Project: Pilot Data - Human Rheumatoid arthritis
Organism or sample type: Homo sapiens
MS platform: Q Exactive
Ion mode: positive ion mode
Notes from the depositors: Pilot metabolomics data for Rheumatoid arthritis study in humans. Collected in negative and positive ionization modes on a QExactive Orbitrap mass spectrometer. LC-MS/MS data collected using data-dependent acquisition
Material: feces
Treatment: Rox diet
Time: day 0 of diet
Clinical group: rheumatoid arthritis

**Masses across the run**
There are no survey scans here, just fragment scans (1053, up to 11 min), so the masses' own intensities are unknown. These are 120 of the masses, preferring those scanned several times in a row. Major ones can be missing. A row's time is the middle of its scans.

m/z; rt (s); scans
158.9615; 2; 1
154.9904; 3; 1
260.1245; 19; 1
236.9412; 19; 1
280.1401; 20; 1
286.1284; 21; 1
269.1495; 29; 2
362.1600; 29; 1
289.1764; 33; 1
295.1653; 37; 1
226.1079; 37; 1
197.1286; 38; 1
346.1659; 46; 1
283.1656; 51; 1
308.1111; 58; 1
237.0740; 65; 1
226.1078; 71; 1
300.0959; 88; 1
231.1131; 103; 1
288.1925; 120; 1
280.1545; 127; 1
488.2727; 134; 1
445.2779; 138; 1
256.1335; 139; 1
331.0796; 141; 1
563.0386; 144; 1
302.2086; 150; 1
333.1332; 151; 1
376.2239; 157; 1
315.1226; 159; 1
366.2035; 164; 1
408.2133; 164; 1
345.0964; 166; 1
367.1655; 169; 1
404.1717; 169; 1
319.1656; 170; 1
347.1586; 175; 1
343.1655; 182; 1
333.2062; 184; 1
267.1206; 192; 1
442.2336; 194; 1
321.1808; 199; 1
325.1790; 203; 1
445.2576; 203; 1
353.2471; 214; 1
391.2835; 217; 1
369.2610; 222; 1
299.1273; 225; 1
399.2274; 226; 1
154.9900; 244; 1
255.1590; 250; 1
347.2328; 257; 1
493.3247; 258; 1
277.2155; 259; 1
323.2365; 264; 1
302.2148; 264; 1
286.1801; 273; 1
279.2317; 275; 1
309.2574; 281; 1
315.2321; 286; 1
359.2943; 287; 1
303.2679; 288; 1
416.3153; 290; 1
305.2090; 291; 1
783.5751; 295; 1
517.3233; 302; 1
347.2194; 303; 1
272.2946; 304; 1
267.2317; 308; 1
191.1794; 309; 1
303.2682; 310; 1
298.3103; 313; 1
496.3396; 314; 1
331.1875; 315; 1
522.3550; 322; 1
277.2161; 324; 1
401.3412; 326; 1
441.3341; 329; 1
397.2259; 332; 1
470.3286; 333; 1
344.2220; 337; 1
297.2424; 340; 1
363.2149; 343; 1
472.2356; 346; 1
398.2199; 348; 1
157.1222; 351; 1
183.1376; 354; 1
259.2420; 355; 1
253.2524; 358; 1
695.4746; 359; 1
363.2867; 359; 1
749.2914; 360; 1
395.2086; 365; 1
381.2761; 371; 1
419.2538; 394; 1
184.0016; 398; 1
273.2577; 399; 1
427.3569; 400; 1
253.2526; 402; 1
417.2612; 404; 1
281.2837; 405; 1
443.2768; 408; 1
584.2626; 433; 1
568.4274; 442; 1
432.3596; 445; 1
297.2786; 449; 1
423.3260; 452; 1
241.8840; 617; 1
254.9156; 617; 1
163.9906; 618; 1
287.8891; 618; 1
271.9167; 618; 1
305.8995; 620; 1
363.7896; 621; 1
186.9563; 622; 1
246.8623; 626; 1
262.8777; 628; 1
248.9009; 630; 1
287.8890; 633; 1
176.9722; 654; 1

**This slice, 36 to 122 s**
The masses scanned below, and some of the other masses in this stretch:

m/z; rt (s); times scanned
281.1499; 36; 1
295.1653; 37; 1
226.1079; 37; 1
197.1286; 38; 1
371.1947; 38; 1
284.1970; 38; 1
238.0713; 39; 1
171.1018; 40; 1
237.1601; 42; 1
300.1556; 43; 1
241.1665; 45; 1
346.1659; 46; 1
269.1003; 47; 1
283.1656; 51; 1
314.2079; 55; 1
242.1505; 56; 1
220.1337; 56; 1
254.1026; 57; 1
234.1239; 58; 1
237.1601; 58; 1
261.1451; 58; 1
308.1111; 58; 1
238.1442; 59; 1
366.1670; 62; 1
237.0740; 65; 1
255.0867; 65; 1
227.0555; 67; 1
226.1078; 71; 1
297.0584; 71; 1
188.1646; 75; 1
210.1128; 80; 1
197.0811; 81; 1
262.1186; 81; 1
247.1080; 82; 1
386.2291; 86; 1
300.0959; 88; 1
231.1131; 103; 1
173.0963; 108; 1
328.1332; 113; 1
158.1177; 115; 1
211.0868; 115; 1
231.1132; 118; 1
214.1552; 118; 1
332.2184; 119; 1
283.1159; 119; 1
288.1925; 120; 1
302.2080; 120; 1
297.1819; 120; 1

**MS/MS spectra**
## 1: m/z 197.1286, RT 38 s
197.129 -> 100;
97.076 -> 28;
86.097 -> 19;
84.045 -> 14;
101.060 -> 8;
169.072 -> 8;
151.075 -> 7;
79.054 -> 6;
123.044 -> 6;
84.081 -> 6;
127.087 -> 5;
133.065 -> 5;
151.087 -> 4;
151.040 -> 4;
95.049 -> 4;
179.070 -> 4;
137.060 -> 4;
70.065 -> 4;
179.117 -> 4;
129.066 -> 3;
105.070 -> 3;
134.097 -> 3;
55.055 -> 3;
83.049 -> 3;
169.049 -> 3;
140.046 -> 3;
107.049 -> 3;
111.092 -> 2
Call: Tentative composition C10H17N2O2+.
Assigned peaks: m/z 55.055 C4H7+ (C6H10N2O2 lost); m/z 70.065 C4H8N+ (C6H9NO2 lost); m/z 79.054 C6H7+ (C4H10N2O2 lost); m/z 83.049 C5H7O+ (C5H10N2O lost); m/z 84.045 C4H6NO+ (C6H11NO lost); m/z 84.081 C5H10N+ (C5H7NO2 lost); m/z 86.097 C5H12N+ (C5H5NO2 lost); m/z 95.049 C6H7O+ (C4H10N2O lost); m/z 97.076 C5H9N2+ (C5H8O2 lost); m/z 101.060 C5H9O2+ (C5H8N2 lost); m/z 105.070 C8H9+ (C2H8N2O2 lost); m/z 107.049 C7H7O+ (C3H10N2O lost); m/z 111.092 C6H11N2+ (C4H6O2 lost); m/z 123.044 C7H7O2+ (C3H10N2 lost); m/z 127.087 C6H11N2O+ (C4H6O lost); m/z 129.066 C5H9N2O2+ (C5H8 lost); m/z 133.065 C9H9O+; m/z 134.097 C9H12N+ (CH5NO2 lost); m/z 137.060 C8H9O2+ (C2H8N2 lost); m/z 151.075 C9H11O2+ (CH6N2 lost); m/z 151.087 C8H11N2O+ (C2H6O lost); m/z 197.129 C10H17N2O2+ (precursor)

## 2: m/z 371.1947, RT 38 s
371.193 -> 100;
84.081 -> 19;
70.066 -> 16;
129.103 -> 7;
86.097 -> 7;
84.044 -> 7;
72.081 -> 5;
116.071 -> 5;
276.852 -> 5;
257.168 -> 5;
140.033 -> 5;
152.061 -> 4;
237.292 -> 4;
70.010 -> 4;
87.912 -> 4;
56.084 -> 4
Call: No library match. No formula scored well. Low-mass fragments fit 129.103 C6H13N2O+, 116.071 C5H10NO2+, 84.081 C5H10N+, 84.044 C4H6NO+, 72.081 C4H10N+, 70.066 C4H8N+.

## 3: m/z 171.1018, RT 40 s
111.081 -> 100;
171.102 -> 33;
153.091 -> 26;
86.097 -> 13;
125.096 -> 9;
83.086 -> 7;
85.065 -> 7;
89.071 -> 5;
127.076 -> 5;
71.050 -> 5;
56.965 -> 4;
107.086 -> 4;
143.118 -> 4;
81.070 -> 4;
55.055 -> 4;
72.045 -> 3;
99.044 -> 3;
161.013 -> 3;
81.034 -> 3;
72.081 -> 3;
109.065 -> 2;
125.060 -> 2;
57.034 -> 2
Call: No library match. No formula scored well. Precursor loses H2O to 153.091, C2H4O2 to 111.081. Low-mass fragments fit 153.091 C9H13O2+, 127.076 C7H11O2+, 125.096 C8H13O+, 111.081 C7H11O+, 85.065 C5H9O+, 83.086 C6H11+, 71.050 C4H7O+.

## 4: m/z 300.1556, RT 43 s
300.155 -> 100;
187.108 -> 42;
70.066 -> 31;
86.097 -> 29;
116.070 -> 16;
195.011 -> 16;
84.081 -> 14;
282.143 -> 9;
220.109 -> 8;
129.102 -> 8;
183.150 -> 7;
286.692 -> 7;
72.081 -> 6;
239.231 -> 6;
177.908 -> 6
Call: Tentative composition C13H22N3O5+. Another ion of the same compound would help confirm this.
Assigned peaks: m/z 70.066 C4H8N+; m/z 72.081 C4H10N+; m/z 84.081 C5H10N+; m/z 86.097 C5H12N+; m/z 116.070 C5H10NO2+ (C8H12N2O3 lost); m/z 129.102 C6H13N2O+ (C7H9NO4 lost); m/z 187.108 C8H15N2O3+ (C5H7NO2 lost); m/z 220.109 C11H14N3O2+; m/z 300.155 C13H22N3O5+ (precursor)

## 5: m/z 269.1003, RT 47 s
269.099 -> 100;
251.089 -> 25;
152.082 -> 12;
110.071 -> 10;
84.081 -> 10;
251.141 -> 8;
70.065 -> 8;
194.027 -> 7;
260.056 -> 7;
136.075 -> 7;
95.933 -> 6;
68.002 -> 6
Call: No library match. No formula scored well. Precursor loses H2O to 251.089. Low-mass fragments fit 152.082 C7H10N3O+, 110.071 C5H8N3+, 84.081 C5H10N+, 70.065 C4H8N+.

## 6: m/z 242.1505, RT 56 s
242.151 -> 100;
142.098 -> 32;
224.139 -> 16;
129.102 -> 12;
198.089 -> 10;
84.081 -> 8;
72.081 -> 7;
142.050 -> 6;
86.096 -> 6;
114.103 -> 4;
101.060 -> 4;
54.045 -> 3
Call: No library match. Candidate ion formulas, none certain: C11H20N3O3+ 0.54. If right, neutral C11H19N3O3, [M+H]+. If C11H20N3O3+: peaks explained: 224.139 C11H18N3O2+, 142.098 C6H12N3O+, 142.050 C6H8NO3+, 129.102 C6H13N2O+, 114.103 C5H12N3+, 101.060 C5H9O2+, 86.096 C5H12N+, 84.081 C5H10N+, 72.081 C4H10N+. Precursor loses H2O to 224.139.

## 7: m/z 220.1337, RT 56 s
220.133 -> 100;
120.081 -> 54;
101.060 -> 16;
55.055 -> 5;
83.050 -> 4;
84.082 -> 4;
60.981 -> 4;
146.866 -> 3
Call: Tentative composition C13H18NO2+.
Assigned peaks: m/z 55.055 C4H7+ (C9H11NO2 lost); m/z 83.050 C5H7O+ (C8H11NO lost); m/z 84.082 C5H10N+ (C8H8O2 lost); m/z 101.060 C5H9O2+ (C8H9N lost); m/z 120.081 C8H10N+ (C5H8O2 lost); m/z 220.133 C13H18NO2+ (precursor)

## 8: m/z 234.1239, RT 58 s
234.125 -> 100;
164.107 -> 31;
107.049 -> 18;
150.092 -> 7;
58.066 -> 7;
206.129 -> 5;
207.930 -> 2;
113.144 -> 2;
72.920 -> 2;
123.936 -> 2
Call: C12H16N3O2+; most likely C12H15N3O2 as [M+H]+. No structure assigned.
Structure candidates for C12H15N3O2 [M+H]+, most likely first: 5% CC1(C)C(=O)NC(=N)N1Cc1cccc(O)c1; 5% CN1C(N)=NC(=O)C1(C)Cc1ccc(O)cc1 (in silico); 3% CC1(CCc2ccc(O)cc2)NC(=O)NC1=N; 87% something else
Assigned peaks: m/z 58.066 C3H8N+ (C9H8N2O2 lost); m/z 107.049 C7H7O+ (C5H9N3O lost); m/z 150.092 C9H12NO+ (C3H4N2O lost); m/z 164.107 C10H14NO+ (C2H2N2O lost); m/z 206.129 C11H16N3O+ (CO lost); m/z 234.125 C12H16N3O2+ (precursor)

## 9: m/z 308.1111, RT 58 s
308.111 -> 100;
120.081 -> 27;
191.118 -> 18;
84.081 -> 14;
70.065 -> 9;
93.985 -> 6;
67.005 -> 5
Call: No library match. No formula scored well. Low-mass fragments fit 120.081 C8H10N+, 84.081 C5H10N+, 70.065 C4H8N+.

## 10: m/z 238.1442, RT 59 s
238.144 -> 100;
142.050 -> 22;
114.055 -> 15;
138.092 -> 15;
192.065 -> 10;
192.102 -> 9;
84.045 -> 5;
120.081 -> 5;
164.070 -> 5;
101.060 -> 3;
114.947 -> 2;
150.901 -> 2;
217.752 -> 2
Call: Tentative composition C13H20NO3+.
Assigned peaks: m/z 84.045 C4H6NO+ (C9H14O2 lost); m/z 101.060 C5H9O2+ (C8H11NO lost); m/z 114.055 C5H8NO2+ (C8H12O lost); m/z 120.081 C8H10N+ (C5H10O3 lost); m/z 138.092 C8H12NO+ (C5H8O2 lost); m/z 142.050 C6H8NO3+ (C7H12 lost); m/z 164.070 C9H10NO2+ (C4H10O lost); m/z 192.102 C11H14NO2+ (C2H6O lost); m/z 238.144 C13H20NO3+ (precursor)

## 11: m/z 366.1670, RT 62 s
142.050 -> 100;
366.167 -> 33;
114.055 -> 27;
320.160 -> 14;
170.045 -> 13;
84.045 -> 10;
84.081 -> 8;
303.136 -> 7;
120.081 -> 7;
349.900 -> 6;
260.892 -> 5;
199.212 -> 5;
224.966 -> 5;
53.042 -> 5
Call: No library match. Candidate ion formulas, none certain: C17H24N3O6+ 0.24. Low-mass fragments fit 170.045 C7H8NO4+, 142.050 C6H8NO3+, 120.081 C8H10N+, 114.055 C5H8NO2+, 84.081 C5H10N+, 84.045 C4H6NO+.

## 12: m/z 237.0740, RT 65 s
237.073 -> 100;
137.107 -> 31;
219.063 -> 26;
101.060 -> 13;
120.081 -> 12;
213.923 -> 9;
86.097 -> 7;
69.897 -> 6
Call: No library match. No formula scored well. Precursor loses H2O to 219.063. Low-mass fragments fit 101.060 C5H9O2+, 86.097 C5H12N+.

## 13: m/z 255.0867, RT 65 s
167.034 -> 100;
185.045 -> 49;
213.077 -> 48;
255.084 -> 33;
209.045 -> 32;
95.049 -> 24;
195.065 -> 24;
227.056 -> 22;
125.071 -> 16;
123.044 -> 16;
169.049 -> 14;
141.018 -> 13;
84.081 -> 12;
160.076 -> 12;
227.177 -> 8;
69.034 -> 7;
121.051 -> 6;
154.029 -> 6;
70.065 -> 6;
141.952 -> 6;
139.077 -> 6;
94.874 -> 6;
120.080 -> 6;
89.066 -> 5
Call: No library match. No formula scored well. Precursor loses C2H4 to 227.056, C2H2O to 213.077, C2H6O to 209.045, C2H4O2 to 195.065. Low-mass fragments fit 141.018 C6H5O4+, 125.071 C6H9N2O+, 123.044 C7H7O2+, 121.051 C5H5N4+, 95.049 C6H7O+, 84.081 C5H10N+, 70.065 C4H8N+, 69.034 C4H5O+.

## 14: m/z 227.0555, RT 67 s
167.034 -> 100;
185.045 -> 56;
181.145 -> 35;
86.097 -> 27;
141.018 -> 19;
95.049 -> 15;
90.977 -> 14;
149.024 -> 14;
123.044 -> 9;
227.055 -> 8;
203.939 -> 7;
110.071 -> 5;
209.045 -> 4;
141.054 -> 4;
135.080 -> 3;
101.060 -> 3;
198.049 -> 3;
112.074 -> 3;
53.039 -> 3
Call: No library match. No formula scored well. Precursor loses C2H2O to 185.045, C2H4O2 to 167.034. Low-mass fragments fit 123.044 C7H7O2+, 95.049 C6H7O+.

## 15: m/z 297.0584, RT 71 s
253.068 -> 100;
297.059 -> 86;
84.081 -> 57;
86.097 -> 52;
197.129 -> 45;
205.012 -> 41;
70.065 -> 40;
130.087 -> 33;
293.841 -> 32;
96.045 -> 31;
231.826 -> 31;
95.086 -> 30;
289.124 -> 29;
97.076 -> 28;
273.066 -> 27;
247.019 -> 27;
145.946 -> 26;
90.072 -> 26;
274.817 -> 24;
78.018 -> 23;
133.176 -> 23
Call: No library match. No formula scored well. Precursor loses CO2 to 253.068. Low-mass fragments fit 96.045 C5H6NO+, 95.086 C7H11+, 86.097 C5H12N+, 84.081 C5H10N+, 70.065 C4H8N+.

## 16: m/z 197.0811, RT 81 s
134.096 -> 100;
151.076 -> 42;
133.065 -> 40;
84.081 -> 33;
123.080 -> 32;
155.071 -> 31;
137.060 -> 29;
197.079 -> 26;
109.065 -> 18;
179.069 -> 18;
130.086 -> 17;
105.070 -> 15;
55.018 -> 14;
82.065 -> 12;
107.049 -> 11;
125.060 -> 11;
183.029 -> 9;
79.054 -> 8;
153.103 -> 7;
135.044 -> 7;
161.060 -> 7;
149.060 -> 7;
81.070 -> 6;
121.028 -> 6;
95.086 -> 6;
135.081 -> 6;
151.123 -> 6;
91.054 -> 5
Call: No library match. No formula scored well. Precursor loses C2H2O to 155.071, CH2O2 to 151.076, CH2O2 + H2O to 133.065, C2H2O3 to 123.080. Low-mass fragments fit 155.071 C8H11O3+, 151.076 C9H11O2+, 135.081 C9H11O+, 134.096 C9H12N+, 125.060 C7H9O2+, 123.080 C8H11O+, 109.065 C7H9O+, 107.049 C7H7O+, 105.070 C8H9+, 95.086 C7H11+, 91.054 C7H7+, 81.070 C6H9+, 79.054 C6H7+.

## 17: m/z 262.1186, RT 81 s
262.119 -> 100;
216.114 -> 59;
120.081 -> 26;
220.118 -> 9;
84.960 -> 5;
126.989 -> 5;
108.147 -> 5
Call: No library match. Candidate ion formulas, none certain: C13H16N3O3+ 0.90. If right, neutral C13H15N3O3, [M+H]+. If C13H16N3O3+: assigned ions: 216.114 C12H14N3O+, 120.081 C8H10N+. Precursor loses CH2O2 to 216.114.

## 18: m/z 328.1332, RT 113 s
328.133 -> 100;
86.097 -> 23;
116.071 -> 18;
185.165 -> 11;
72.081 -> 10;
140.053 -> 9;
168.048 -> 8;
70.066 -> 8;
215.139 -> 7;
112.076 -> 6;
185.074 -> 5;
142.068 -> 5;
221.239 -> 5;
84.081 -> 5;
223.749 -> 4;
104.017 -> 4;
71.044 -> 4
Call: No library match. No formula scored well. Low-mass fragments fit 116.071 C5H10NO2+, 112.076 C6H10NO+, 86.097 C5H12N+, 84.081 C5H10N+, 72.081 C4H10N+, 70.066 C4H8N+.

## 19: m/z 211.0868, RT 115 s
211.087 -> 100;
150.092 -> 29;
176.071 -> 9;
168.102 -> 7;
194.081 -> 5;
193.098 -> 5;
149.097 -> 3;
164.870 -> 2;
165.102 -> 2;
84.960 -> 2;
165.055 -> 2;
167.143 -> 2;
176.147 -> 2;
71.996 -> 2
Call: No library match. No formula scored well.

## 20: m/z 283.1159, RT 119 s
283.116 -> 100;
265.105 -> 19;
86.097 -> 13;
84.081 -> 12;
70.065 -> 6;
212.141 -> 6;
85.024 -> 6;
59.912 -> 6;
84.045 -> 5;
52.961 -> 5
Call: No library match. No formula scored well. Precursor loses H2O to 265.105. Low-mass fragments fit 86.097 C5H12N+, 84.081 C5H10N+, 84.045 C4H6NO+, 70.065 C4H8N+.

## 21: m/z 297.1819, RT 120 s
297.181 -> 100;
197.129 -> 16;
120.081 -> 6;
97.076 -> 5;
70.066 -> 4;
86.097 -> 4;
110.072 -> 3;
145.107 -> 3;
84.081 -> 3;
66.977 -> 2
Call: Tentative composition C15H25N2O4+. This scan alone may not settle the call.
Assigned peaks: m/z 70.066 C4H8N+; m/z 84.081 C5H10N+; m/z 86.097 C5H12N+; m/z 97.076 C5H9N2+; m/z 120.081 C8H10N+ (C7H15NO4 lost); m/z 197.129 C10H17N2O2+ (C5H8O2 lost); m/z 297.181 C15H25N2O4+ (precursor)

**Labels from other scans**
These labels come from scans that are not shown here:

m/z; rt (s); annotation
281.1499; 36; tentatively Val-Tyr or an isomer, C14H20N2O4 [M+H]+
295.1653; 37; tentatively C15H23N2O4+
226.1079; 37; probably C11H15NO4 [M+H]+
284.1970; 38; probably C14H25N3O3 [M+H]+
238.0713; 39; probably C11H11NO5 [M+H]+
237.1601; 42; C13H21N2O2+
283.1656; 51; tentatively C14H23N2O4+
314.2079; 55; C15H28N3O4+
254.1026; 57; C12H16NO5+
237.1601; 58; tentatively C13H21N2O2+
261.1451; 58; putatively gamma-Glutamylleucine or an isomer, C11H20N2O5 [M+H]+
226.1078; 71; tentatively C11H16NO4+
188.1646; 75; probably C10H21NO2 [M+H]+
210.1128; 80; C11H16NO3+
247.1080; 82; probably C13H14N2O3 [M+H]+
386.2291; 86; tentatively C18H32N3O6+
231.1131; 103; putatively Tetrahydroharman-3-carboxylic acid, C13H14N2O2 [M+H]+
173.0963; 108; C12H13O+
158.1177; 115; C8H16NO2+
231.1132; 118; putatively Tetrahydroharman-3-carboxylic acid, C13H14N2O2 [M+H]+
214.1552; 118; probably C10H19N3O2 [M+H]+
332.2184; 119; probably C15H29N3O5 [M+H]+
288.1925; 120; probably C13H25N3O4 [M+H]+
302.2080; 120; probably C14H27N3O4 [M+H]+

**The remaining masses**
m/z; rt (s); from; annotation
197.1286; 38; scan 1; tentatively C10H17N2O2+
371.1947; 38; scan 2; unlabelled
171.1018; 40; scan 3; unlabelled
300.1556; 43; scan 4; tentatively C13H22N3O5+
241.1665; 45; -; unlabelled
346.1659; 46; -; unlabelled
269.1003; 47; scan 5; unlabelled
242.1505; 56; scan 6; unlabelled
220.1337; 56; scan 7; tentatively C13H18NO2+
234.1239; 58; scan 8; probably C12H15N3O2 [M+H]+
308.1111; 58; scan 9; unlabelled
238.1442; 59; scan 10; tentatively C13H20NO3+
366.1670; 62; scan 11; unlabelled
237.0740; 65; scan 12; unlabelled
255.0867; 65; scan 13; unlabelled
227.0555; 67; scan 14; unlabelled
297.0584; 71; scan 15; unlabelled
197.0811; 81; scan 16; unlabelled
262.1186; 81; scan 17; unlabelled
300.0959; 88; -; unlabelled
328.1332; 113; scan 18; unlabelled
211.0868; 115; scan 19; unlabelled
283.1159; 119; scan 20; unlabelled
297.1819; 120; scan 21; tentatively C15H25N2O4+